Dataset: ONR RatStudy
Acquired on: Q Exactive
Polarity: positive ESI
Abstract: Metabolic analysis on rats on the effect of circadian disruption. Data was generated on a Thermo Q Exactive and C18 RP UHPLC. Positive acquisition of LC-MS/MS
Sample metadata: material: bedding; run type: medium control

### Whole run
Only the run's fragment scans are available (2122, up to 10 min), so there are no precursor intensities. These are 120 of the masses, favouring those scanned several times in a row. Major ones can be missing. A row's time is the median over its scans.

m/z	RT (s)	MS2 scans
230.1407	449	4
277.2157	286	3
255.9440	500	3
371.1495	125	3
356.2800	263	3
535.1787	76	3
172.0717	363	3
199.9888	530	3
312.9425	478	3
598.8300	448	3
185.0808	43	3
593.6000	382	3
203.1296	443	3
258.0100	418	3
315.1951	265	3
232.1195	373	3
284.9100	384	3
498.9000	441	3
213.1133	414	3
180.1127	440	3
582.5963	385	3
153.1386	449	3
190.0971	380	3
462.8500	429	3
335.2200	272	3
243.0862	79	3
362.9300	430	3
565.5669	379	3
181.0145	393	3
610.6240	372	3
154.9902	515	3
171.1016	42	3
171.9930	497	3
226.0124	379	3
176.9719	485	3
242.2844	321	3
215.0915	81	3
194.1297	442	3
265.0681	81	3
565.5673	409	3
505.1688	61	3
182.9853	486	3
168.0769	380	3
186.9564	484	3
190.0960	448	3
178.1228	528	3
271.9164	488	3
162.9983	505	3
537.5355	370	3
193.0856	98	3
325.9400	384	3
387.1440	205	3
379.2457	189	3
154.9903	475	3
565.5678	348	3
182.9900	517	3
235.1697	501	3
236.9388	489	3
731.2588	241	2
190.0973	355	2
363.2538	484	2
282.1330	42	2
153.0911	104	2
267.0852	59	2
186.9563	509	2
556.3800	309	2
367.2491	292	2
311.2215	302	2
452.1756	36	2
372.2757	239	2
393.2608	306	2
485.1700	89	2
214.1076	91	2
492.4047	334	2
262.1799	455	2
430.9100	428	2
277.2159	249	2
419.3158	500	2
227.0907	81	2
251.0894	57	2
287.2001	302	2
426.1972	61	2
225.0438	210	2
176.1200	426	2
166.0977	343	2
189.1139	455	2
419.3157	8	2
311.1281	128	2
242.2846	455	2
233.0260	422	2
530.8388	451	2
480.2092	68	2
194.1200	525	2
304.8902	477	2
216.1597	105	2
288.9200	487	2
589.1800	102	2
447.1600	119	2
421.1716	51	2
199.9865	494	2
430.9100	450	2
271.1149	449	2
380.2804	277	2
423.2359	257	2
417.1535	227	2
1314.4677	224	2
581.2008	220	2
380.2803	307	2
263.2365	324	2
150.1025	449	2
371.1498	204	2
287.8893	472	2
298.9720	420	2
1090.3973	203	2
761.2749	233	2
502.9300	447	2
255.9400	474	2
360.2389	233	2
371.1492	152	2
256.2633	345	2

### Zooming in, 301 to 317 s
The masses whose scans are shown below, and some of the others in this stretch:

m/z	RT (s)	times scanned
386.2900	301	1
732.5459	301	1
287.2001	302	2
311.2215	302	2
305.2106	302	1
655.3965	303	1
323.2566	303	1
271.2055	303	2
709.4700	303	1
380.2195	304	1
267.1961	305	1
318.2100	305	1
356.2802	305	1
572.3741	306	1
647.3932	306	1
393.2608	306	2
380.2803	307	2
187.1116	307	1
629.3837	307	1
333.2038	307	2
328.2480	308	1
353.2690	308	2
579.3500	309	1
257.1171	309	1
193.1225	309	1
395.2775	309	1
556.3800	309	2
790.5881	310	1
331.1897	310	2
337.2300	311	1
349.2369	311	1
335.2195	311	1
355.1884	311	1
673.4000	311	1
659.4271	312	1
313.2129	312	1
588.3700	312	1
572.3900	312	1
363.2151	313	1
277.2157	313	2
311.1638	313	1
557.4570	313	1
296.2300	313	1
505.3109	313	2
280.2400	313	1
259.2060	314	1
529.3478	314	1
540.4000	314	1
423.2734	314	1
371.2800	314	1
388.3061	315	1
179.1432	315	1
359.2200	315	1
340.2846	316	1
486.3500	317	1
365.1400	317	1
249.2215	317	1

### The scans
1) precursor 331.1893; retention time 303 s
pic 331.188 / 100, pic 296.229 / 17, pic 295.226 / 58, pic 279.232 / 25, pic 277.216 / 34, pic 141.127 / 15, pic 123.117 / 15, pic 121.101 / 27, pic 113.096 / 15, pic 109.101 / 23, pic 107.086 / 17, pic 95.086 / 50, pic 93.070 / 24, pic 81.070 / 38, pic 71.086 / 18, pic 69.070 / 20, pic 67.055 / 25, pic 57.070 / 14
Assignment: C18H28NaO4+; most likely C18H28O4 as [M+Na]+. No structure assigned.
Annotated peaks: 331.188: precursor; 141.127: C9H17O+; 123.117: C9H15+; 121.101: C9H13+; 113.096: C7H13O+; 109.101: C8H13+; 107.086: C8H11+; 95.086: C7H11+; 93.070: C7H9+; 81.070: C6H9+; 71.086: C5H11+; 69.070: C5H9+; 67.055: C5H7+; 57.070: C4H9+

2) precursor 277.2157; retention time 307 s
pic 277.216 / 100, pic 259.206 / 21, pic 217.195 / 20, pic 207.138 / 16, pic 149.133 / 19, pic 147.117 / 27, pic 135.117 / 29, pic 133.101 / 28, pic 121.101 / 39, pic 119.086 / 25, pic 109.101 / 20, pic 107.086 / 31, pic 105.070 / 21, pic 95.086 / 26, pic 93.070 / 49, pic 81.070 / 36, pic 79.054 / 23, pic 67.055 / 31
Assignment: Composition C18H29O2+; not identified further. Likely class: Fatty Acyls.
Annotated peaks: 277.216: precursor; 259.206: C18H27O+ (loss of H2O); 217.195: C16H25+ (loss of C2H4O2); 207.138: C13H19O2+ (loss of C5H10); 149.133: C11H17+; 147.117: C11H15+; 135.117: C10H15+; 133.101: C10H13+; 121.101: C9H13+; 119.086: C9H11+; 109.101: C8H13+; 107.086: C8H11+; 105.070: C8H9+; 95.086: C7H11+; 93.070: C7H9+; 81.070: C6H9+; 79.054: C6H7+; 67.055: C5H7+

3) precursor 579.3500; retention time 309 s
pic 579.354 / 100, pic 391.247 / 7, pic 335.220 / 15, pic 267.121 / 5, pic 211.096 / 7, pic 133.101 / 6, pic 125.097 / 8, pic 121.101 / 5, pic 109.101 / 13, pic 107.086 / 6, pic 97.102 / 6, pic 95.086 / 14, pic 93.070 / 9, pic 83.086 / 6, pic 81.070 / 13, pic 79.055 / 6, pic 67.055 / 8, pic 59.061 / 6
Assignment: Small ions: 133.101 C10H13+, 125.097 C8H13O+, 121.101 C9H13+, 109.101 C8H13+, 107.086 C8H11+, 97.102 C7H13+, 95.086 C7H11+, 93.070 C7H9+, 83.086 C6H11+, 81.070 C6H9+, 79.055 C6H7+, 67.055 C5H7+, 59.061 C2H7N2+. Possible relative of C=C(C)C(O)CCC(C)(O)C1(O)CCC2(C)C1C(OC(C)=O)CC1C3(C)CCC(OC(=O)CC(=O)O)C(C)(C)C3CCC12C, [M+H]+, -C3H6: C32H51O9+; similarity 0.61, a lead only.

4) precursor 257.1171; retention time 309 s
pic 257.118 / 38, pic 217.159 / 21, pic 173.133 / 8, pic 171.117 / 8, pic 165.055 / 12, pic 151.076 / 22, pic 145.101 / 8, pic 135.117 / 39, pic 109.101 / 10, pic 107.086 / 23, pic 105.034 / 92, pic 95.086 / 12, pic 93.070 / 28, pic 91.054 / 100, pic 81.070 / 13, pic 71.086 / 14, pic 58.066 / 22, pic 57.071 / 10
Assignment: C16H17O3+; most likely C16H16O3 as [M+H]+. No structure assigned.
Annotated peaks: 257.118: precursor; 173.133: C13H17+ (loss of C3O3); 171.117: C13H15+ (loss of C3H2O3); 165.055: C9H9O3+ (loss of C7H8); 151.076: C9H11O2+; 145.101: C11H13+; 109.101: C8H13+; 107.086: C8H11+; 105.034: C7H5O+; 95.086: C7H11+; 93.070: C7H9+; 91.054: C7H7+; 81.070: C6H9+; 71.086: C5H11+; 57.071: C4H9+

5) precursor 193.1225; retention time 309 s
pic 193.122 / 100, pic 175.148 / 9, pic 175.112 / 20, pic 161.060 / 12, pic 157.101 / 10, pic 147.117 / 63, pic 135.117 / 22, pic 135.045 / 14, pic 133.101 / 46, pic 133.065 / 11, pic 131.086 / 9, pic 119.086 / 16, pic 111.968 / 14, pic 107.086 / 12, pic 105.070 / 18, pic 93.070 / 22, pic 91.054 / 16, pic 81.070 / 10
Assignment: Composition C12H17O2+; not identified further.
Annotated peaks: 193.122: precursor; 175.112: C12H15O+ (loss of H2O); 157.101: C12H13+ (loss of 2 H2O); 147.117: C11H15+ (loss of CH2O2); 135.117: C10H15+ (loss of C2H2O2); 135.045: C8H7O2+ (loss of C4H10); 133.101: C10H13+ (loss of C2H4O2); 133.065: C9H9O+ (loss of C3H8O); 131.086: C10H11+ (loss of C2H6O2); 119.086: C9H11+ (loss of C3H6O2); 107.086: C8H11+ (loss of C4H6O2); 105.070: C8H9+ (loss of C4H8O2); 93.070: C7H9+; 91.054: C7H7+; 81.070: C6H9+

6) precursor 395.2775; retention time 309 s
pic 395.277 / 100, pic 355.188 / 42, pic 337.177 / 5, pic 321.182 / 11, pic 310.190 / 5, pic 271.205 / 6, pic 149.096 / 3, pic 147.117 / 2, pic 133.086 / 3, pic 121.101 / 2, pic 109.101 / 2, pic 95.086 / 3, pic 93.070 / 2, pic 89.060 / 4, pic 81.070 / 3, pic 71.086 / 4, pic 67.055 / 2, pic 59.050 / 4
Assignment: Small ions: 149.096 C10H13O+, 147.117 C11H15+, 133.086 C6H13O3+, 121.101 C9H13+, 109.101 C8H13+, 95.086 C7H11+, 93.070 C7H9+, 89.060 C4H9O2+, 81.070 C6H9+, 71.086 C5H11+, 67.055 C5H7+, 59.050 C3H7O+.

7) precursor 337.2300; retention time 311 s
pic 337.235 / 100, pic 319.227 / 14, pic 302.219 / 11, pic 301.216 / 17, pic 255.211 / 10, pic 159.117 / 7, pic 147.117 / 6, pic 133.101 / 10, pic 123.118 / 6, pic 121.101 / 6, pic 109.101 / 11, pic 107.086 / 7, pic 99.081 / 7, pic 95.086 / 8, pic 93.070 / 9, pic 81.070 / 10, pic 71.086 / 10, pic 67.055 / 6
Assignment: Small ions: 159.117 C12H15+, 147.117 C11H15+, 133.101 C10H13+, 123.118 C9H15+, 121.101 C9H13+, 109.101 C8H13+, 107.086 C8H11+, 95.086 C7H11+, 93.070 C7H9+, 81.070 C6H9+, 71.086 C5H11+, 67.055 C5H7+.

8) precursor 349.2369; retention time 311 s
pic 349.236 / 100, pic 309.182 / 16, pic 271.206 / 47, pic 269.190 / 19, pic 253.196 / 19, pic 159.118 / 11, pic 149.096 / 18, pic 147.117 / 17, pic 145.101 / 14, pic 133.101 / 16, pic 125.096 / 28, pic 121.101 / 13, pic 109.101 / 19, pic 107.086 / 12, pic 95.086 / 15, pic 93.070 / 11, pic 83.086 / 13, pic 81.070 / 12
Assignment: C21H33O4+; most likely C21H32O4 as [M+H]+. No structure assigned. Likely class: Prenol lipids.
Annotated peaks: 349.236: precursor; 271.206: C19H27O+ (loss of C2H6O3); 269.190: C19H25O+; 253.196: C19H25+; 159.118: C12H15+; 149.096: C10H13O+; 147.117: C11H15+; 145.101: C11H13+; 133.101: C10H13+; 125.096: C8H13O+; 121.101: C9H13+; 109.101: C8H13+; 107.086: C8H11+; 95.086: C7H11+; 93.070: C7H9+; 83.086: C6H11+; 81.070: C6H9+

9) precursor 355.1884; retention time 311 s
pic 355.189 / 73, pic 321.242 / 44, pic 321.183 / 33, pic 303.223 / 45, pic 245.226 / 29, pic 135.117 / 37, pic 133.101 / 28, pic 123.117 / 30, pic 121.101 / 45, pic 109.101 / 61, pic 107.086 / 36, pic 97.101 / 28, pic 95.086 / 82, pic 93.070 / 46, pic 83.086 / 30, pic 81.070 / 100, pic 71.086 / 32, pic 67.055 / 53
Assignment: C20H28NaO4+; most likely C20H28O4 as [M+Na]+. No structure assigned.
Annotated peaks: 355.189: precursor; 135.117: C10H15+; 133.101: C10H13+; 123.117: C9H15+; 121.101: C9H13+; 109.101: C8H13+; 107.086: C8H11+; 97.101: C7H13+; 95.086: C7H11+; 93.070: C7H9+; 83.086: C6H11+; 81.070: C6H9+; 71.086: C5H11+; 67.055: C5H7+

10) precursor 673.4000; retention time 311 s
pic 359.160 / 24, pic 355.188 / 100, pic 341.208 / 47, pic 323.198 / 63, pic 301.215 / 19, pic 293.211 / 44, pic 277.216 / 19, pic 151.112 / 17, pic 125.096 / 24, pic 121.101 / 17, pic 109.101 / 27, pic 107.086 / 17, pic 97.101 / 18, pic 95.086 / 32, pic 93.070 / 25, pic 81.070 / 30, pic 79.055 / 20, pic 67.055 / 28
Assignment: Small ions: 151.112 C10H15O+, 121.101 C9H13+, 109.101 C8H13+, 107.086 C8H11+, 97.101 C7H13+, 95.086 C7H11+, 93.070 C7H9+, 81.070 C6H9+, 79.055 C6H7+, 67.055 C5H7+.

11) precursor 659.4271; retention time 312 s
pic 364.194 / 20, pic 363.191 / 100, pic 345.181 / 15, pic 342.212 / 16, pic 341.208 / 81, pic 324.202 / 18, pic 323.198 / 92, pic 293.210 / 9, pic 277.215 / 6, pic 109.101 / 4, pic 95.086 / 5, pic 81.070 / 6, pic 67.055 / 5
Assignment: Small ions: 81.070 C6H9+, 67.055 C5H7+. Candidate ion formulas, none certain: C37H59N2O8+, score 0.14.

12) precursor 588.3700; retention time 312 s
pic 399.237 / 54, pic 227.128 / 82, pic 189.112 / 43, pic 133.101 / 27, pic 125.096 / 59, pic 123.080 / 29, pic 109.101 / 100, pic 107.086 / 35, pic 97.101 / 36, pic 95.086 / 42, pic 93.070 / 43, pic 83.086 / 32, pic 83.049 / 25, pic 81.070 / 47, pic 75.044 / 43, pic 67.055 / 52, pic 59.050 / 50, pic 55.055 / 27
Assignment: Tentative composition C30H54NO10+.
Annotated peaks: 399.237: C21H35O7+; 227.128: C12H19O4+; 189.112: C9H17O4+; 133.101: C10H13+; 125.096: C8H13O+; 123.080: C8H11O+; 109.101: C8H13+; 107.086: C8H11+; 97.101: C7H13+; 95.086: C7H11+; 93.070: C7H9+; 83.086: C6H11+; 83.049: C5H7O+; 81.070: C6H9+; 75.044: C3H7O2+; 67.055: C5H7+; 59.050: C3H7O+; 55.055: C4H7+

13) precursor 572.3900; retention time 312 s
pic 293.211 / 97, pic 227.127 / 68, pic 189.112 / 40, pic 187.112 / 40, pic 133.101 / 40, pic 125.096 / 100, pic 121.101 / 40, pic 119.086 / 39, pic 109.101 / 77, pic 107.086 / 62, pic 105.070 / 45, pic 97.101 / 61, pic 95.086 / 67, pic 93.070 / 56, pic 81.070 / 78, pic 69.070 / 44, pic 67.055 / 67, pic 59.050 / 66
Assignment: Small ions: 133.101 C10H13+, 121.101 C9H13+, 119.086 C9H11+, 109.101 C8H13+, 107.086 C8H11+, 105.070 C8H9+, 97.101 C7H13+, 95.086 C7H11+, 93.070 C7H9+, 81.070 C6H9+, 69.070 C5H9+, 67.055 C5H7+, 59.050 C3H7O+. Candidate ion formulas, none certain: C29H54N3O8+, score 0.22.

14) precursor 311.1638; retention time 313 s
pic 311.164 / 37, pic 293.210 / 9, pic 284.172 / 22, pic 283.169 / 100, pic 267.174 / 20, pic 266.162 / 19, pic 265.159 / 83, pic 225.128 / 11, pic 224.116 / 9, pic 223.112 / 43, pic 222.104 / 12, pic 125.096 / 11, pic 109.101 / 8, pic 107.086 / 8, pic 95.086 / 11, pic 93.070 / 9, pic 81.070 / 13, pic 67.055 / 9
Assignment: Composition C20H23O3+; not identified further.
Annotated peaks: 311.164: precursor; 283.169: C19H23O2+ (loss of CO); 267.174: C19H23O+ (loss of CO2); 265.159: C19H21O+ (loss of CH2O2); 225.128: C16H17O+ (loss of C4H6O2); 223.112: C16H15O+ (loss of C4H8O2); 222.104: C16H14O+•; 125.096: C8H13O+; 109.101: C8H13+; 107.086: C8H11+; 95.086: C7H11+; 93.070: C7H9+; 81.070: C6H9+; 67.055: C5H7+

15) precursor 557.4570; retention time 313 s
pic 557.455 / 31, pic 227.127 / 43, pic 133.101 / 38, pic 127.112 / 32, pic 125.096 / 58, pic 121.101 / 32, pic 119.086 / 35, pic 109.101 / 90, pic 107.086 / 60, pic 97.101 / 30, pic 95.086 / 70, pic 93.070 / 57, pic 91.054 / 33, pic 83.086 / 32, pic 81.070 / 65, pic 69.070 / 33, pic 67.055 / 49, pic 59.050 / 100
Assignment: Composition C36H61O4+; not identified further. A better scan would help confirm this.
Annotated peaks: 557.455: precursor; 227.127: C12H19O4+; 133.101: C10H13+; 127.112: C8H15O+; 125.096: C8H13O+; 121.101: C9H13+; 119.086: C9H11+; 109.101: C8H13+; 107.086: C8H11+; 97.101: C7H13+; 95.086: C7H11+; 93.070: C7H9+; 91.054: C7H7+; 83.086: C6H11+; 81.070: C6H9+; 69.070: C5H9+; 67.055: C5H7+; 59.050: C3H7O+

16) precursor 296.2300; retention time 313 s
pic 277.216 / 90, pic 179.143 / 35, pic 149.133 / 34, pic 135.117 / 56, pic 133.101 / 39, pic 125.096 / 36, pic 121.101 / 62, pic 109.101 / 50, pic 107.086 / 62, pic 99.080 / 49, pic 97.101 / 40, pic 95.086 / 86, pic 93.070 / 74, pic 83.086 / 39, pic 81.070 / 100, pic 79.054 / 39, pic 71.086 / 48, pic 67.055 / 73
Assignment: Composition C18H31O3+; not identified further. What was isolated is the M+1 isotope of that ion.

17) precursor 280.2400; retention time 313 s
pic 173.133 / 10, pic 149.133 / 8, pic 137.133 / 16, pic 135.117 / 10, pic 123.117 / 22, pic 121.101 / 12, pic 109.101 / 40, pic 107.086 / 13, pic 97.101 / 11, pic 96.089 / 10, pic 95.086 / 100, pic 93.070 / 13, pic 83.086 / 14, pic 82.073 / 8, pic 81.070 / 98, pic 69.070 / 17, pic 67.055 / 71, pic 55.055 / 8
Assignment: Small ions: 149.133 C11H17+, 137.133 C10H17+, 135.117 C10H15+, 123.117 C9H15+, 121.101 C9H13+, 109.101 C8H13+, 107.086 C8H11+, 97.101 C7H13+, 95.086 C7H11+, 93.070 C7H9+, 83.086 C6H11+, 81.070 C6H9+, 69.070 C5H9+, 67.055 C5H7+, 55.055 C4H7+.

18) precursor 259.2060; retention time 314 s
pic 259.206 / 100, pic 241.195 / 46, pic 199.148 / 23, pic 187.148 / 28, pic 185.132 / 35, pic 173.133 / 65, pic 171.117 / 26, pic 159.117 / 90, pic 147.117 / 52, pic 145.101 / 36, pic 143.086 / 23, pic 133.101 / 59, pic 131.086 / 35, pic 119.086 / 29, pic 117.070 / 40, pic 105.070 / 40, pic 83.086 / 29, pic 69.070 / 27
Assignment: Composition C18H27O+; not identified further. Likely class: Fatty Acyls.
Annotated peaks: 259.206: precursor; 241.195: C18H25+ (loss of H2O); 199.148: C15H19+ (loss of C3H8O); 187.148: C14H19+ (loss of C4H8O); 185.132: C14H17+ (loss of C4H10O); 173.133: C13H17+ (loss of C5H10O); 171.117: C13H15+ (loss of C5H12O); 159.117: C12H15+; 147.117: C11H15+; 145.101: C11H13+; 143.086: C11H11+; 133.101: C10H13+; 131.086: C10H11+; 119.086: C9H11+; 117.070: C9H9+; 105.070: C8H9+; 83.086: C6H11+; 69.070: C5H9+

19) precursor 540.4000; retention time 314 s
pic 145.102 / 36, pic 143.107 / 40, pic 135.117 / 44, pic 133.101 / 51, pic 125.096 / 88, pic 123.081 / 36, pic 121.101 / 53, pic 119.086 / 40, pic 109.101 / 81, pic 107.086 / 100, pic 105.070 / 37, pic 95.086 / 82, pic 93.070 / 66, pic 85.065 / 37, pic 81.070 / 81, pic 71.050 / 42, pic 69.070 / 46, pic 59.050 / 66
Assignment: Small ions: 145.102 C11H13+, 135.117 C10H15+, 133.101 C10H13+, 121.101 C9H13+, 119.086 C9H11+, 109.101 C8H13+, 107.086 C8H11+, 105.070 C8H9+, 95.086 C7H11+, 93.070 C7H9+, 85.065 C5H9O+, 81.070 C6H9+, 71.050 C4H7O+, 69.070 C5H9+, 59.050 C3H7O+. Candidate ion formulas, none certain: C29H54N3O6+, score 0.18.

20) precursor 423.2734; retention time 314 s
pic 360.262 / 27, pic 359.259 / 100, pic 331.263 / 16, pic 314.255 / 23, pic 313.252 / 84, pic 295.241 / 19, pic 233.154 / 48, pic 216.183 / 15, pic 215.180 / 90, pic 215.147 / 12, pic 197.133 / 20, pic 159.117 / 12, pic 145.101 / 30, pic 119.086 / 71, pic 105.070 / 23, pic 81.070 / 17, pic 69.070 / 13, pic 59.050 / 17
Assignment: C24H39O6+; most likely C24H38O6 as [M+H]+. No structure assigned.
Annotated peaks: 359.259: C23H35O3+ (loss of CH2O2 + H2O); 331.263: C22H35O2+ (loss of C2H4O4); 313.252: C22H33O+; 295.241: C22H31+; 233.154: C15H21O2+; 215.180: C16H23+; 197.133: C15H17+; 159.117: C12H15+; 145.101: C11H13+; 119.086: C9H11+; 105.070: C8H9+; 81.070: C6H9+; 69.070: C5H9+; 59.050: C3H7O+
Structure candidates for C24H38O6 [M+H]+, most likely first: CC(CCC(=O)O)C1CCC2C(C(=O)O)C(C3(C)CCCCC3C(=O)O)CCC12C (0.21); CC(C)(CCCCCc1cc(O)c(CCCCCC(C)(C)C(=O)O)cc1O)C(=O)O (0.05); CC(C)(CCCCCc1ccc(CCCCCC(C)(C)C(=O)O)c(O)c1O)C(=O)O (0.05); CC(C)(CCCCCc1cc(O)cc(CCCCCC(C)(C)C(=O)O)c1O)C(=O)O (0.05); something else (0.64)

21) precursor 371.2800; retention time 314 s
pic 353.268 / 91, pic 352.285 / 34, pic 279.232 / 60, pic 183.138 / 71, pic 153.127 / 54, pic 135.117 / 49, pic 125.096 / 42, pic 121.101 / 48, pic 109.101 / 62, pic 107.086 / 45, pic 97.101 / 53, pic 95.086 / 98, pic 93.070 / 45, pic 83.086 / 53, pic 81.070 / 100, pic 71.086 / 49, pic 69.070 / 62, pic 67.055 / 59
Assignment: A weak lead: MG 18:2;O, C21H38O5, [M+H]+.
Annotated peaks: 353.268: C21H37O4+ (loss of H2O); 279.232: C18H31O2+ (loss of C3H8O3); 183.138: C11H19O2+; 153.127: C10H17O+; 135.117: C10H15+; 125.096: C8H13O+; 121.101: C9H13+; 109.101: C8H13+; 107.086: C8H11+; 97.101: C7H13+; 95.086: C7H11+; 93.070: C7H9+; 83.086: C6H11+; 81.070: C6H9+; 71.086: C5H11+; 69.070: C5H9+; 67.055: C5H7+

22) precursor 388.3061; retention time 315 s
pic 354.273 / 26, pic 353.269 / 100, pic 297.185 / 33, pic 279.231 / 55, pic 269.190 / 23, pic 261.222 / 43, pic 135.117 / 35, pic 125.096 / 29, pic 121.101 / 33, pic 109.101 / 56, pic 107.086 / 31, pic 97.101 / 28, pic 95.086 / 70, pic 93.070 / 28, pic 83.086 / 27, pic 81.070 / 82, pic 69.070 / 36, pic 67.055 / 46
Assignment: Elutes with scan 21, and together they fit one molecule, C21H38O5, as [M+H]+ there and [M+NH4]+ here. That would make the ion C21H42NO5+.
Annotated peaks: 353.269: C21H37O4+ (loss of H2O + NH3); 279.231: C18H31O2+; 261.222: C18H29O+; 135.117: C10H15+; 125.096: C8H13O+; 121.101: C9H13+; 109.101: C8H13+; 107.086: C8H11+; 97.101: C7H13+; 95.086: C7H11+; 93.070: C7H9+; 83.086: C6H11+; 81.070: C6H9+; 69.070: C5H9+; 67.055: C5H7+

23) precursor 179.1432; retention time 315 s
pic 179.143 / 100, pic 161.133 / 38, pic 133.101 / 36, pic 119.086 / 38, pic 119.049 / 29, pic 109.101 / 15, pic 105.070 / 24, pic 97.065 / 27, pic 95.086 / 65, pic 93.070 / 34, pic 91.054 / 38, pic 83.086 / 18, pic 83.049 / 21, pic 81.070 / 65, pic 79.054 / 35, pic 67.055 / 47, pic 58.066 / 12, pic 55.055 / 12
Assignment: Composition C12H19O+; not identified further.
Annotated peaks: 179.143: precursor; 161.133: C12H17+ (loss of H2O); 133.101: C10H13+ (loss of C2H6O); 119.086: C9H11+ (loss of C3H8O); 109.101: C8H13+ (loss of C4H6O); 105.070: C8H9+ (loss of C4H10O); 97.065: C6H9O+ (loss of C6H10); 95.086: C7H11+ (loss of C5H8O); 93.070: C7H9+ (loss of C5H10O); 91.054: C7H7+ (loss of C5H12O); 83.086: C6H11+ (loss of C6H8O); 83.049: C5H7O+ (loss of C7H12); 81.070: C6H9+ (loss of C6H10O); 79.054: C6H7+; 67.055: C5H7+; 55.055: C4H7+

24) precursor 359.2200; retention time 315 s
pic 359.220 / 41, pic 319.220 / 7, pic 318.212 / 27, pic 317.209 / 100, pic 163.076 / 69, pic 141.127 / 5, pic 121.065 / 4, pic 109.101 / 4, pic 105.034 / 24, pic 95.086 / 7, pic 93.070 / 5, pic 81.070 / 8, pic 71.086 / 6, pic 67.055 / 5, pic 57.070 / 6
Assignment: Tentative composition C20H32NaO4+. Another ion of the same compound would help confirm this.
Annotated peaks: 359.220: precursor; 317.209: C18H30NaO3+ (loss of C2H2O); 163.076: C10H11O2+; 141.127: C9H17O+; 121.065: C8H9O+; 109.101: C8H13+; 105.034: C7H5O+; 95.086: C7H11+; 93.070: C7H9+; 81.070: C6H9+; 71.086: C5H11+; 67.055: C5H7+; 57.070: C4H9+

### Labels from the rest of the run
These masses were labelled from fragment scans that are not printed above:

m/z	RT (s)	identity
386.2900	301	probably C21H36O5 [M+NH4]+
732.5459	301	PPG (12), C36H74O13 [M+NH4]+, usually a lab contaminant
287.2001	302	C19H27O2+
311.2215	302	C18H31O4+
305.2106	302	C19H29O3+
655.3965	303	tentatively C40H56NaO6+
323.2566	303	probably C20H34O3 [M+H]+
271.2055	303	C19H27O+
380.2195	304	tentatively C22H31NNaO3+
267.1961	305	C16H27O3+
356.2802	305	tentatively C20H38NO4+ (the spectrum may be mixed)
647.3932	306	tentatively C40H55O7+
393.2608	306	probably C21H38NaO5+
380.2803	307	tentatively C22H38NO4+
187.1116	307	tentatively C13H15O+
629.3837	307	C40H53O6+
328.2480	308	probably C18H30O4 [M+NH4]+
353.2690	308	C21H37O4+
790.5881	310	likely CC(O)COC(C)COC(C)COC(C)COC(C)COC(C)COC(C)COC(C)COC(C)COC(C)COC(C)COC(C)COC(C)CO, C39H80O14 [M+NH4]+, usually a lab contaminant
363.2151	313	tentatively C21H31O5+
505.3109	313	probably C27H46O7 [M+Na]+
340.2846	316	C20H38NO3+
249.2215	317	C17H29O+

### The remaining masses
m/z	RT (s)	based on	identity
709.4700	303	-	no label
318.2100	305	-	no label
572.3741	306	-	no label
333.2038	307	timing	probably [M+Na]+ of the molecule that gives 328.2480 (C18H30O4)
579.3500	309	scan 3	no label
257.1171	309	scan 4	probably C16H16O3 [M+H]+
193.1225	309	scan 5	C12H17O2+
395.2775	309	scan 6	no label
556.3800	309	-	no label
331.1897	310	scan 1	probably C18H28O4 [M+Na]+
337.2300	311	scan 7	no label
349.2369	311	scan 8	probably C21H32O4 [M+H]+
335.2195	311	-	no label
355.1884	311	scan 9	probably C20H28O4 [M+Na]+
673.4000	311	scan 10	no label
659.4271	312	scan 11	no label
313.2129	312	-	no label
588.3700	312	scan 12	tentatively C30H54NO10+
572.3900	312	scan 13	no label
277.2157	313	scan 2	C18H29O2+
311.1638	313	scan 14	C20H23O3+
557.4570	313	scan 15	probably C36H61O4+
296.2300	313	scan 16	perhaps an isotope peak of C18H31O3+
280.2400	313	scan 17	no label
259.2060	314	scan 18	C18H27O+
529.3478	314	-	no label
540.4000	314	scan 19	no label
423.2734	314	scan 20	probably C24H38O6 [M+H]+
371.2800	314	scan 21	tentatively MG 18:2;O, C21H38O5 [M+H]+
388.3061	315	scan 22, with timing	probably [M+NH4]+ of the molecule that gives 371.2800 (tentatively MG 18:2;O)
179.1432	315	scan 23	C12H19O+
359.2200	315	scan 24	tentatively C20H32NaO4+
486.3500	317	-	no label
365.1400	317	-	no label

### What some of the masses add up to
- At 308 s, 2 masses probably come from one molecule, C18H30O4: 328.2480 [M+NH4]+ and 333.2038 [M+Na]+.
- At 314 s, 2 masses probably come from one molecule, tentatively MG 18:2;O (C21H38O5): 371.2800 [M+H]+ and 388.3061 [M+NH4]+.